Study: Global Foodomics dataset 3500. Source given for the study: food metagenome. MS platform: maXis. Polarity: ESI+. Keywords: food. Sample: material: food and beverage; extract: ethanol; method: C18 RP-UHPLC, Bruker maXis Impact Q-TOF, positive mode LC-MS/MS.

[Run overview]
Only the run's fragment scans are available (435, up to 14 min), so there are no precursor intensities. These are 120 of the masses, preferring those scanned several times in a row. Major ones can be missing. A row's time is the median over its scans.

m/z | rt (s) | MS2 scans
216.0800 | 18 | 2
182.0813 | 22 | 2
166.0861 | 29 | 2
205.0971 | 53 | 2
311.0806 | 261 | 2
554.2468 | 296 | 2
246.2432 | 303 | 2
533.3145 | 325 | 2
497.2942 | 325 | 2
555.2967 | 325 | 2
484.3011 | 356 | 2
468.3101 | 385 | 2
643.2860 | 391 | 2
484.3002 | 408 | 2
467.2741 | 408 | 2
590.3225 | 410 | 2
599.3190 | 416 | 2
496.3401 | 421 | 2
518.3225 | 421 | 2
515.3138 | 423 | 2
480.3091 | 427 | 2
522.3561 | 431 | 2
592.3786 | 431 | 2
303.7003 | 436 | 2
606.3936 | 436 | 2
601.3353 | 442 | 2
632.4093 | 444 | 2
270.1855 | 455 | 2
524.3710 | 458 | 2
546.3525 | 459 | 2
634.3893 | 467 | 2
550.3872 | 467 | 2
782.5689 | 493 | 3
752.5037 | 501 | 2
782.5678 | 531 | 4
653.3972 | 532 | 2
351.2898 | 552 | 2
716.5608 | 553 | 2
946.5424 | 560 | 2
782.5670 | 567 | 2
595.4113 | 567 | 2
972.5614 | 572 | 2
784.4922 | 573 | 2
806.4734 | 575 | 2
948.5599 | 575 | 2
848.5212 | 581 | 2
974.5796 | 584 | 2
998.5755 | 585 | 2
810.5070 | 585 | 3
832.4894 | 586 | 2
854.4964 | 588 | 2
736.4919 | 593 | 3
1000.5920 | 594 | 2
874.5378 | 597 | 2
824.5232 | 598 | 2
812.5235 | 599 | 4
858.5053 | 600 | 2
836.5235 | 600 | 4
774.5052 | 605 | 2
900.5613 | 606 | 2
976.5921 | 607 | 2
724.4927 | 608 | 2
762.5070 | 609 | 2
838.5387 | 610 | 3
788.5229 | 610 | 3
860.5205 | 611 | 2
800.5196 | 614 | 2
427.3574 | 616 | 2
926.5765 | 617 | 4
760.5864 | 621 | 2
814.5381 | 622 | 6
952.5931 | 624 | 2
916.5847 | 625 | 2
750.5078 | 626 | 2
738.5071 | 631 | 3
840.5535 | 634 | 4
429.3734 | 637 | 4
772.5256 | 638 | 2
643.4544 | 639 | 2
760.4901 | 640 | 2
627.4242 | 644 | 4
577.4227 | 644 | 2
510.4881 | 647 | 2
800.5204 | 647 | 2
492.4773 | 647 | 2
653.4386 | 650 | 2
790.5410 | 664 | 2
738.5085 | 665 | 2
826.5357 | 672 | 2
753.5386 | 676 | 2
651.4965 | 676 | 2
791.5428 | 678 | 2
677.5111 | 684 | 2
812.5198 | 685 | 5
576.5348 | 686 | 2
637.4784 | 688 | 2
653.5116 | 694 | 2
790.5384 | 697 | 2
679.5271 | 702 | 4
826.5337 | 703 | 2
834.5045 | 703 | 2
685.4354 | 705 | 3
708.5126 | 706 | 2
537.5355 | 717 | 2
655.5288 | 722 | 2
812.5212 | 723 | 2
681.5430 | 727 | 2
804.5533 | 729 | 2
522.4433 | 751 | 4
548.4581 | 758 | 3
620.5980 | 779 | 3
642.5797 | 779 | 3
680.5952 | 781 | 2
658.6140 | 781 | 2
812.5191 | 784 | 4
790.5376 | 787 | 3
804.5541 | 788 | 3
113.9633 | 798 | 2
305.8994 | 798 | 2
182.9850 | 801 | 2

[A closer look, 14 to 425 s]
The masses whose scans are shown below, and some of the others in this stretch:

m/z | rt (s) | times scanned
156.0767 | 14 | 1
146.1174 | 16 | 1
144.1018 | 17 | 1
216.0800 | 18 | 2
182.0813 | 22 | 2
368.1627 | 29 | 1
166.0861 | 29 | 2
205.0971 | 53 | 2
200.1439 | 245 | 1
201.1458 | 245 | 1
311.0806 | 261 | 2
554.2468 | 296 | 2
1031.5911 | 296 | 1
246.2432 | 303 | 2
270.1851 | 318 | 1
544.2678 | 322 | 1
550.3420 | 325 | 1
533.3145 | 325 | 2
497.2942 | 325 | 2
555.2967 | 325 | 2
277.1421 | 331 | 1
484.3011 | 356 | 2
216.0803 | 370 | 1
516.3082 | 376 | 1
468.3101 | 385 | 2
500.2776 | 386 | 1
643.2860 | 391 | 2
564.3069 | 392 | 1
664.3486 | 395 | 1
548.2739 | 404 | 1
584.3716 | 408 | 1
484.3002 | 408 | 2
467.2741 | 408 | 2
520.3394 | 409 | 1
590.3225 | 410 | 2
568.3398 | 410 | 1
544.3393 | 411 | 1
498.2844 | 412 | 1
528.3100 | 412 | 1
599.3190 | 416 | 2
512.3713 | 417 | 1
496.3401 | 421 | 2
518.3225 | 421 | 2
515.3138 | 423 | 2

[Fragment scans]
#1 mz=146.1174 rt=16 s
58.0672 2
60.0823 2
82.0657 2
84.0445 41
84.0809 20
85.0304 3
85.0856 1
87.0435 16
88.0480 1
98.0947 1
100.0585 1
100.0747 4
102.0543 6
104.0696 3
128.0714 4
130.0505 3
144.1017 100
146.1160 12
Precursor loses C3H9N to 87.0435. Composition C7H16NO2+; not identified further. This scan alone may not settle the call.

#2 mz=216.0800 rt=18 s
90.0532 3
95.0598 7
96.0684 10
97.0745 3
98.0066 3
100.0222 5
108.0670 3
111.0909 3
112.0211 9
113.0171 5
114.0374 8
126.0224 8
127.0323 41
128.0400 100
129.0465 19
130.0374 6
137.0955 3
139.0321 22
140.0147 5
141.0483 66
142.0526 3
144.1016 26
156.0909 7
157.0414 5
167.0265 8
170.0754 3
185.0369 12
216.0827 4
Precursor loses CH5N to 185.0369, C2H5NO2 to 141.0483. Likely formula C8H13N3O2S ([M+H]+, ion C8H14N3O2S+). (p = 0.89). Class: Carboxylic acids and derivatives.
Candidates for C8H13N3O2S [M+H]+, with the chance of each: 0.56 Ovothiol B, CNC(Cc1c(S)ncn1C)C(=O)O | 0.44 other

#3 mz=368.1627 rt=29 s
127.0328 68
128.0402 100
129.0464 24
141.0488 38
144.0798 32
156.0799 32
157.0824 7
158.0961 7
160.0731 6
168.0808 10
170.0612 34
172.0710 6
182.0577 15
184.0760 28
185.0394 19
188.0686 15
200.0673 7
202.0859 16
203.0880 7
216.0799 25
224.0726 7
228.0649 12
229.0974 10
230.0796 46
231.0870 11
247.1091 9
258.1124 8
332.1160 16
Fragments with one fitting formula: 172.0710 C6H10N3O3+, 158.0961 C11H12N+, 156.0799 C11H10N+. No confident formula. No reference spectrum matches.

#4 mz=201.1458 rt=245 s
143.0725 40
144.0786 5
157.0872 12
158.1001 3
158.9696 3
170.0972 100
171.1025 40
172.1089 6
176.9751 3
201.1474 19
Composition C14H18N+; not identified further. What was isolated is the M+1 isotope of that ion.

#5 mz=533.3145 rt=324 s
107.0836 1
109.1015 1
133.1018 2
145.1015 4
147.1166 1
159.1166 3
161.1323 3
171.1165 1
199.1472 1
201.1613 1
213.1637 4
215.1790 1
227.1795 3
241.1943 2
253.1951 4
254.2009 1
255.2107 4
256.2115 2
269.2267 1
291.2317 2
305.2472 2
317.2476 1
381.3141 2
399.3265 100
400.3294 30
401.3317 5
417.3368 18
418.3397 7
Composition C27H49O8S+; not identified further.

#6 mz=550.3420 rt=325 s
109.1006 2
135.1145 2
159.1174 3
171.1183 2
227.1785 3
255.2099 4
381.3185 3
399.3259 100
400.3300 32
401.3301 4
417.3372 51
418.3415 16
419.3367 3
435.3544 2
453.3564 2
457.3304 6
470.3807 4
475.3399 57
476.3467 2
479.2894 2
Composition C27H52NO8S+; not identified further. This ion alone may not settle the call.

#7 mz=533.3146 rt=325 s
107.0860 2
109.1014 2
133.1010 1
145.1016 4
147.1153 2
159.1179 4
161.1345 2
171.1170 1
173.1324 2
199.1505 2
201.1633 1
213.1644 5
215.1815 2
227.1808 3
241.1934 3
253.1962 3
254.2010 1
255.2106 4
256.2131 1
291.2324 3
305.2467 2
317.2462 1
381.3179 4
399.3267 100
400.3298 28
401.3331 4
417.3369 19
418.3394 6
Likely formula C27H48O8S ([M+H]+, ion C27H49O8S+). (p = 0.96). Class: Steroids and steroid derivatives.
Candidates for C27H48O8S [M+H]+, with the chance of each: 0.25 5b-Cyprinol sulfate, CC(CCCC(CO)COS(=O)(=O)O)C1CCC2C3C(O)CC4CC(O)CCC4(C)C3CC(O)C12C | 0.09 CC(CCCC(CO)CO)C1CCC2C3C(O)CC4CC(OS(=O)(=O)O)CCC4(C)C3CC(O)C12C | 0.03 CC(CO)C(CCC(C)C1CCC2C3C(O)CC4CC(O)CCC4(C)C3CC(O)C12C)OS(=O)(=O)O (in silico) | 0.63 other

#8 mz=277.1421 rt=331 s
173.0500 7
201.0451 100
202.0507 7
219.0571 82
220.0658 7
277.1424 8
Ion formula probably C14H22NaO4+. This ion alone may not settle the call. Much of the strong signal is not assigned to this ion.

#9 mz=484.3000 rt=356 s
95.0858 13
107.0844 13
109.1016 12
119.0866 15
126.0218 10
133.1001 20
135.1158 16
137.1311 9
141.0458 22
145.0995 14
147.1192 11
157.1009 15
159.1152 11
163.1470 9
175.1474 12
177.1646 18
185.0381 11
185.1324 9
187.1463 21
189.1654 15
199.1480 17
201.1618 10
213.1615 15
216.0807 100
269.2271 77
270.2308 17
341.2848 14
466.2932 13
Fragments with one fitting formula: 157.1009 C12H13+, 109.1016 C8H13+, 95.0858 C7H11+. No confident formula. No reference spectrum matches.

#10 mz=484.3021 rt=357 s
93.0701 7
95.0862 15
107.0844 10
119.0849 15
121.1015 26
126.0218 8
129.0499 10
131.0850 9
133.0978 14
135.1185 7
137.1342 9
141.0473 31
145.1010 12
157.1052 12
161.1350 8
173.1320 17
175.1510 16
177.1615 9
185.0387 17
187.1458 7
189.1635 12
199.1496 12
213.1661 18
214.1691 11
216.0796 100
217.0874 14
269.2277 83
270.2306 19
Fragments with one fitting formula: 173.1320 C13H17+, 145.1010 C11H13+, 131.0850 C10H11+, 121.1015 C9H13+, 119.0849 C9H11+. No confident formula. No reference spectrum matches.

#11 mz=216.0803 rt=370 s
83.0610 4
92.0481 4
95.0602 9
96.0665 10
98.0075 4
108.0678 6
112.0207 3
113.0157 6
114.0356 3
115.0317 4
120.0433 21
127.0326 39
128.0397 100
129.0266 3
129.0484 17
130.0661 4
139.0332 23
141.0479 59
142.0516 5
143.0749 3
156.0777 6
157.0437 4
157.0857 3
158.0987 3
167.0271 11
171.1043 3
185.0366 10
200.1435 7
Precursor loses CH5N to 185.0366, C2H5NO2 to 141.0479. Peaks explained: 141.0479 C6H9N2S+, 127.0326 C5H7N2S+. [M+H]+ of C8H13N3O2S; a weak lead is Ovothiol B, CNC(Cc1c(S)ncn1C)C(=O)O or something close to it. (p = 0.50).
Candidates for C8H13N3O2S [M+H]+, with the chance of each: 0.41 Ovothiol B, CNC(Cc1c(S)ncn1C)C(=O)O | 0.59 other

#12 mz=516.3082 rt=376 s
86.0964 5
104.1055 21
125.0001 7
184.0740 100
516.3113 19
Likely formula C26H46NO7P ([M+H]+, ion C26H47NO7P+). This scan alone may not settle the call. (p = 0.79)

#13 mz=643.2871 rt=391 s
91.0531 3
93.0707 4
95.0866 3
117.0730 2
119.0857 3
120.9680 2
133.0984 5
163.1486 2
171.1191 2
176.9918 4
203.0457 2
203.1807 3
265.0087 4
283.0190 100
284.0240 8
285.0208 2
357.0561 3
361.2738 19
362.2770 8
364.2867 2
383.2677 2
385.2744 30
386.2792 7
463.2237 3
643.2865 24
Fragments: 385.2744 C25H37O3+, 283.0190 C6H13NaO9P+. Probably LPI 20:4, C29H49O12P, as [M+Na]+. (p = 0.87)

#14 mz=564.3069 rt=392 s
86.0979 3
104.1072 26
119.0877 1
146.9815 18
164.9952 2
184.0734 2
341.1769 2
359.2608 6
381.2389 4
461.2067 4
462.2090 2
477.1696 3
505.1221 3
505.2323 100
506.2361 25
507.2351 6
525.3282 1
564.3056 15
Precursor loses C3H9N to 505.2323. Assigned product ions: 505.2323 C25H39NaO7P+, 146.9815 C2H5NaO4P+, 104.1072 C5H14NO+. Probably LPC 20:5, C28H48NO7P, as [M+Na]+. (p = 0.73)

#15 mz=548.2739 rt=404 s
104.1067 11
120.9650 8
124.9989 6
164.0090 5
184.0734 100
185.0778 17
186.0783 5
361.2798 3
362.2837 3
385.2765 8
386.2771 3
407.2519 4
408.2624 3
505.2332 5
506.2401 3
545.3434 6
Composition C27H44NNaO7P+; not identified further. This scan alone may not settle the call. (p = 0.94)

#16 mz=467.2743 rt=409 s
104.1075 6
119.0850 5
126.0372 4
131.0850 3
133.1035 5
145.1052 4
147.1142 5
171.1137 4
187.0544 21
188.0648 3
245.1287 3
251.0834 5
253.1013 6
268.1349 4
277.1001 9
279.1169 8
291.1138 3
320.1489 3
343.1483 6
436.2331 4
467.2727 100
Fragments with one fitting formula: 131.0850 C10H11+, 119.0850 C9H11+, 104.1075 C5H14NO+. No confident formula. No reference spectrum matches.

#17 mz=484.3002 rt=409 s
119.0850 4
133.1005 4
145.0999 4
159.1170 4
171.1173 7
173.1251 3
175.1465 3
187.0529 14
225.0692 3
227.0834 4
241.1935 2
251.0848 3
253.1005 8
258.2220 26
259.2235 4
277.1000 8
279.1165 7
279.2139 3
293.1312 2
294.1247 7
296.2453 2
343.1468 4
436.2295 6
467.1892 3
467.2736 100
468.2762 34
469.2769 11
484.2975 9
Precursor loses NH3 to 467.2736. Fragments with one fitting formula: 171.1173 C13H15+. No confident formula. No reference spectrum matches.

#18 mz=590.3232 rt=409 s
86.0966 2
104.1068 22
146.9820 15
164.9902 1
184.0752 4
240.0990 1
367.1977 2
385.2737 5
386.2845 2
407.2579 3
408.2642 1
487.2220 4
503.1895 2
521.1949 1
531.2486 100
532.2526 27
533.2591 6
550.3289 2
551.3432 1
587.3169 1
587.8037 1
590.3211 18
Precursor loses C3H9N to 531.2486. Tentatively the lipid LPC 22:6 (C30H50NO7P, [M+Na]+). (p = 0.63)

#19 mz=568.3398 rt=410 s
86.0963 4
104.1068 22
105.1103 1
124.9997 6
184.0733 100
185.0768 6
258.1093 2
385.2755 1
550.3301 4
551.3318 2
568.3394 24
Appears at about the same time as scan 18, and the two masses fit one molecule, C30H50NO7P, as [M+Na]+ there and [M+H]+ here. Level 3: LPC 22:6 | C30H50NO7P | [M+H]+. The chain is known only by its carbons and double bonds.

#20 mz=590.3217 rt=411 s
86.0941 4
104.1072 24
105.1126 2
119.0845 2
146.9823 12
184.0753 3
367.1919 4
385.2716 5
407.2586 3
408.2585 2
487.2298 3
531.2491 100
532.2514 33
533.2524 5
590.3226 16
Appears at about the same time as scan 19, and the two masses fit one molecule, C30H50NO7P, as [M+H]+ there and [M+Na]+ here. Precursor loses C3H9N to 531.2491. Tentatively the lipid LPC 22:6 (C30H50NO7P, [M+Na]+). (p = 0.63)

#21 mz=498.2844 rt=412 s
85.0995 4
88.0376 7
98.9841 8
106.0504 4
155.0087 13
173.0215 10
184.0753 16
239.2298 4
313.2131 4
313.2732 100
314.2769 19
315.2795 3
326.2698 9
Probably LPS 16:0, C22H44NO9P, as [M+H]+. (p = 0.75)

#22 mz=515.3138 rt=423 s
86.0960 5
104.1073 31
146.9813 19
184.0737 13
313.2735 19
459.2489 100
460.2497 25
Precursor loses C4H8 to 459.2489. Fragments with one fitting formula: 104.1073 C5H14NO+, 86.0960 C5H12N+. No confident formula. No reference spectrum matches.

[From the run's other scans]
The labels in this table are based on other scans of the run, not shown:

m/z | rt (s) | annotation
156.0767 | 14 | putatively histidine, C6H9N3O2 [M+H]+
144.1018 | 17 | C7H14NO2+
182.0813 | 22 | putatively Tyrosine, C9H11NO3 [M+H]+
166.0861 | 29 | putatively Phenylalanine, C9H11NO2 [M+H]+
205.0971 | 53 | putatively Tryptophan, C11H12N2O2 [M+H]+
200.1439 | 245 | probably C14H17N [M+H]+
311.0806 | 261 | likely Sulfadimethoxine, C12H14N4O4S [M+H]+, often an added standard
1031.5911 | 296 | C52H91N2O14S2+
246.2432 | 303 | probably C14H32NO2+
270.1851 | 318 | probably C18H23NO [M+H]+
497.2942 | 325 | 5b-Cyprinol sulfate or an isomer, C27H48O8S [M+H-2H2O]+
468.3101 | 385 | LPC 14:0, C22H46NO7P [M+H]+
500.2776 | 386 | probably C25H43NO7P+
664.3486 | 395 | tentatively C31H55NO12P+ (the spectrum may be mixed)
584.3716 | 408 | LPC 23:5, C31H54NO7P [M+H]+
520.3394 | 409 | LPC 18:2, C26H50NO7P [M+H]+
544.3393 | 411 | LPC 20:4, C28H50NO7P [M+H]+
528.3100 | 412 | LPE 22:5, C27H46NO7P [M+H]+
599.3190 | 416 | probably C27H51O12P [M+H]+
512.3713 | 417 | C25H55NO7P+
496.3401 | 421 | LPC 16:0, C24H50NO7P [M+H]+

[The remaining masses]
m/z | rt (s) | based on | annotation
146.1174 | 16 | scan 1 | probably C7H16NO2+
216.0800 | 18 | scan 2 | probably C8H13N3O2S [M+H]+
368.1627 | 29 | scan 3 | unknown
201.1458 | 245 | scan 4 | perhaps an isotope peak of C14H18N+
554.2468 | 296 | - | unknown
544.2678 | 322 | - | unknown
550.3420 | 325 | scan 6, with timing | probably [M+NH4]+ of the molecule that gives 533.3145 (C27H48O8S)
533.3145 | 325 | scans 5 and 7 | probably C27H48O8S [M+H]+
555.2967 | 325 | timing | probably [M+Na]+ of the molecule that gives 533.3145 (C27H48O8S)
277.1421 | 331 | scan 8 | tentatively C14H22NaO4+ (the spectrum may be mixed)
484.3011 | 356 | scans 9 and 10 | unknown
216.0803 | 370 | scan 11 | tentatively Ovothiol B or an isomer, C8H13N3O2S [M+H]+
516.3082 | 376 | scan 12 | probably C26H46NO7P [M+H]+
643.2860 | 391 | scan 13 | likely LPI 20:4, C29H49O12P [M+Na]+
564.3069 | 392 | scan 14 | likely LPC 20:5, C28H48NO7P [M+Na]+
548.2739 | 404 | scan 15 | probably C27H44NNaO7P+
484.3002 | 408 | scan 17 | unknown
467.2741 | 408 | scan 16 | unknown
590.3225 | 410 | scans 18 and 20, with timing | probably [M+Na]+ of the molecule that gives 568.3398 (LPC 22:6)
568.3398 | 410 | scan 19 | LPC 22:6, C30H50NO7P [M+H]+
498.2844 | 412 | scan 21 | likely LPS 16:0, C22H44NO9P [M+H]+
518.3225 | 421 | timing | probably [M+Na]+ of the molecule that gives 496.3401 (LPC 16:0)
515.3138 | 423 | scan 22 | unknown

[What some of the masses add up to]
- At 325 s, 3 masses probably come from one molecule, C27H48O8S: 533.3145 [M+H]+, 555.2967 [M+Na]+ and 550.3420 [M+NH4]+.
- At 410 s, 2 masses probably come from one molecule, LPC 22:6 (C30H50NO7P): 568.3398 [M+H]+ and 590.3225 [M+Na]+.
- At 421 s, 2 masses probably come from one molecule, LPC 16:0 (C24H50NO7P): 496.3401 [M+H]+ and 518.3225 [M+Na]+.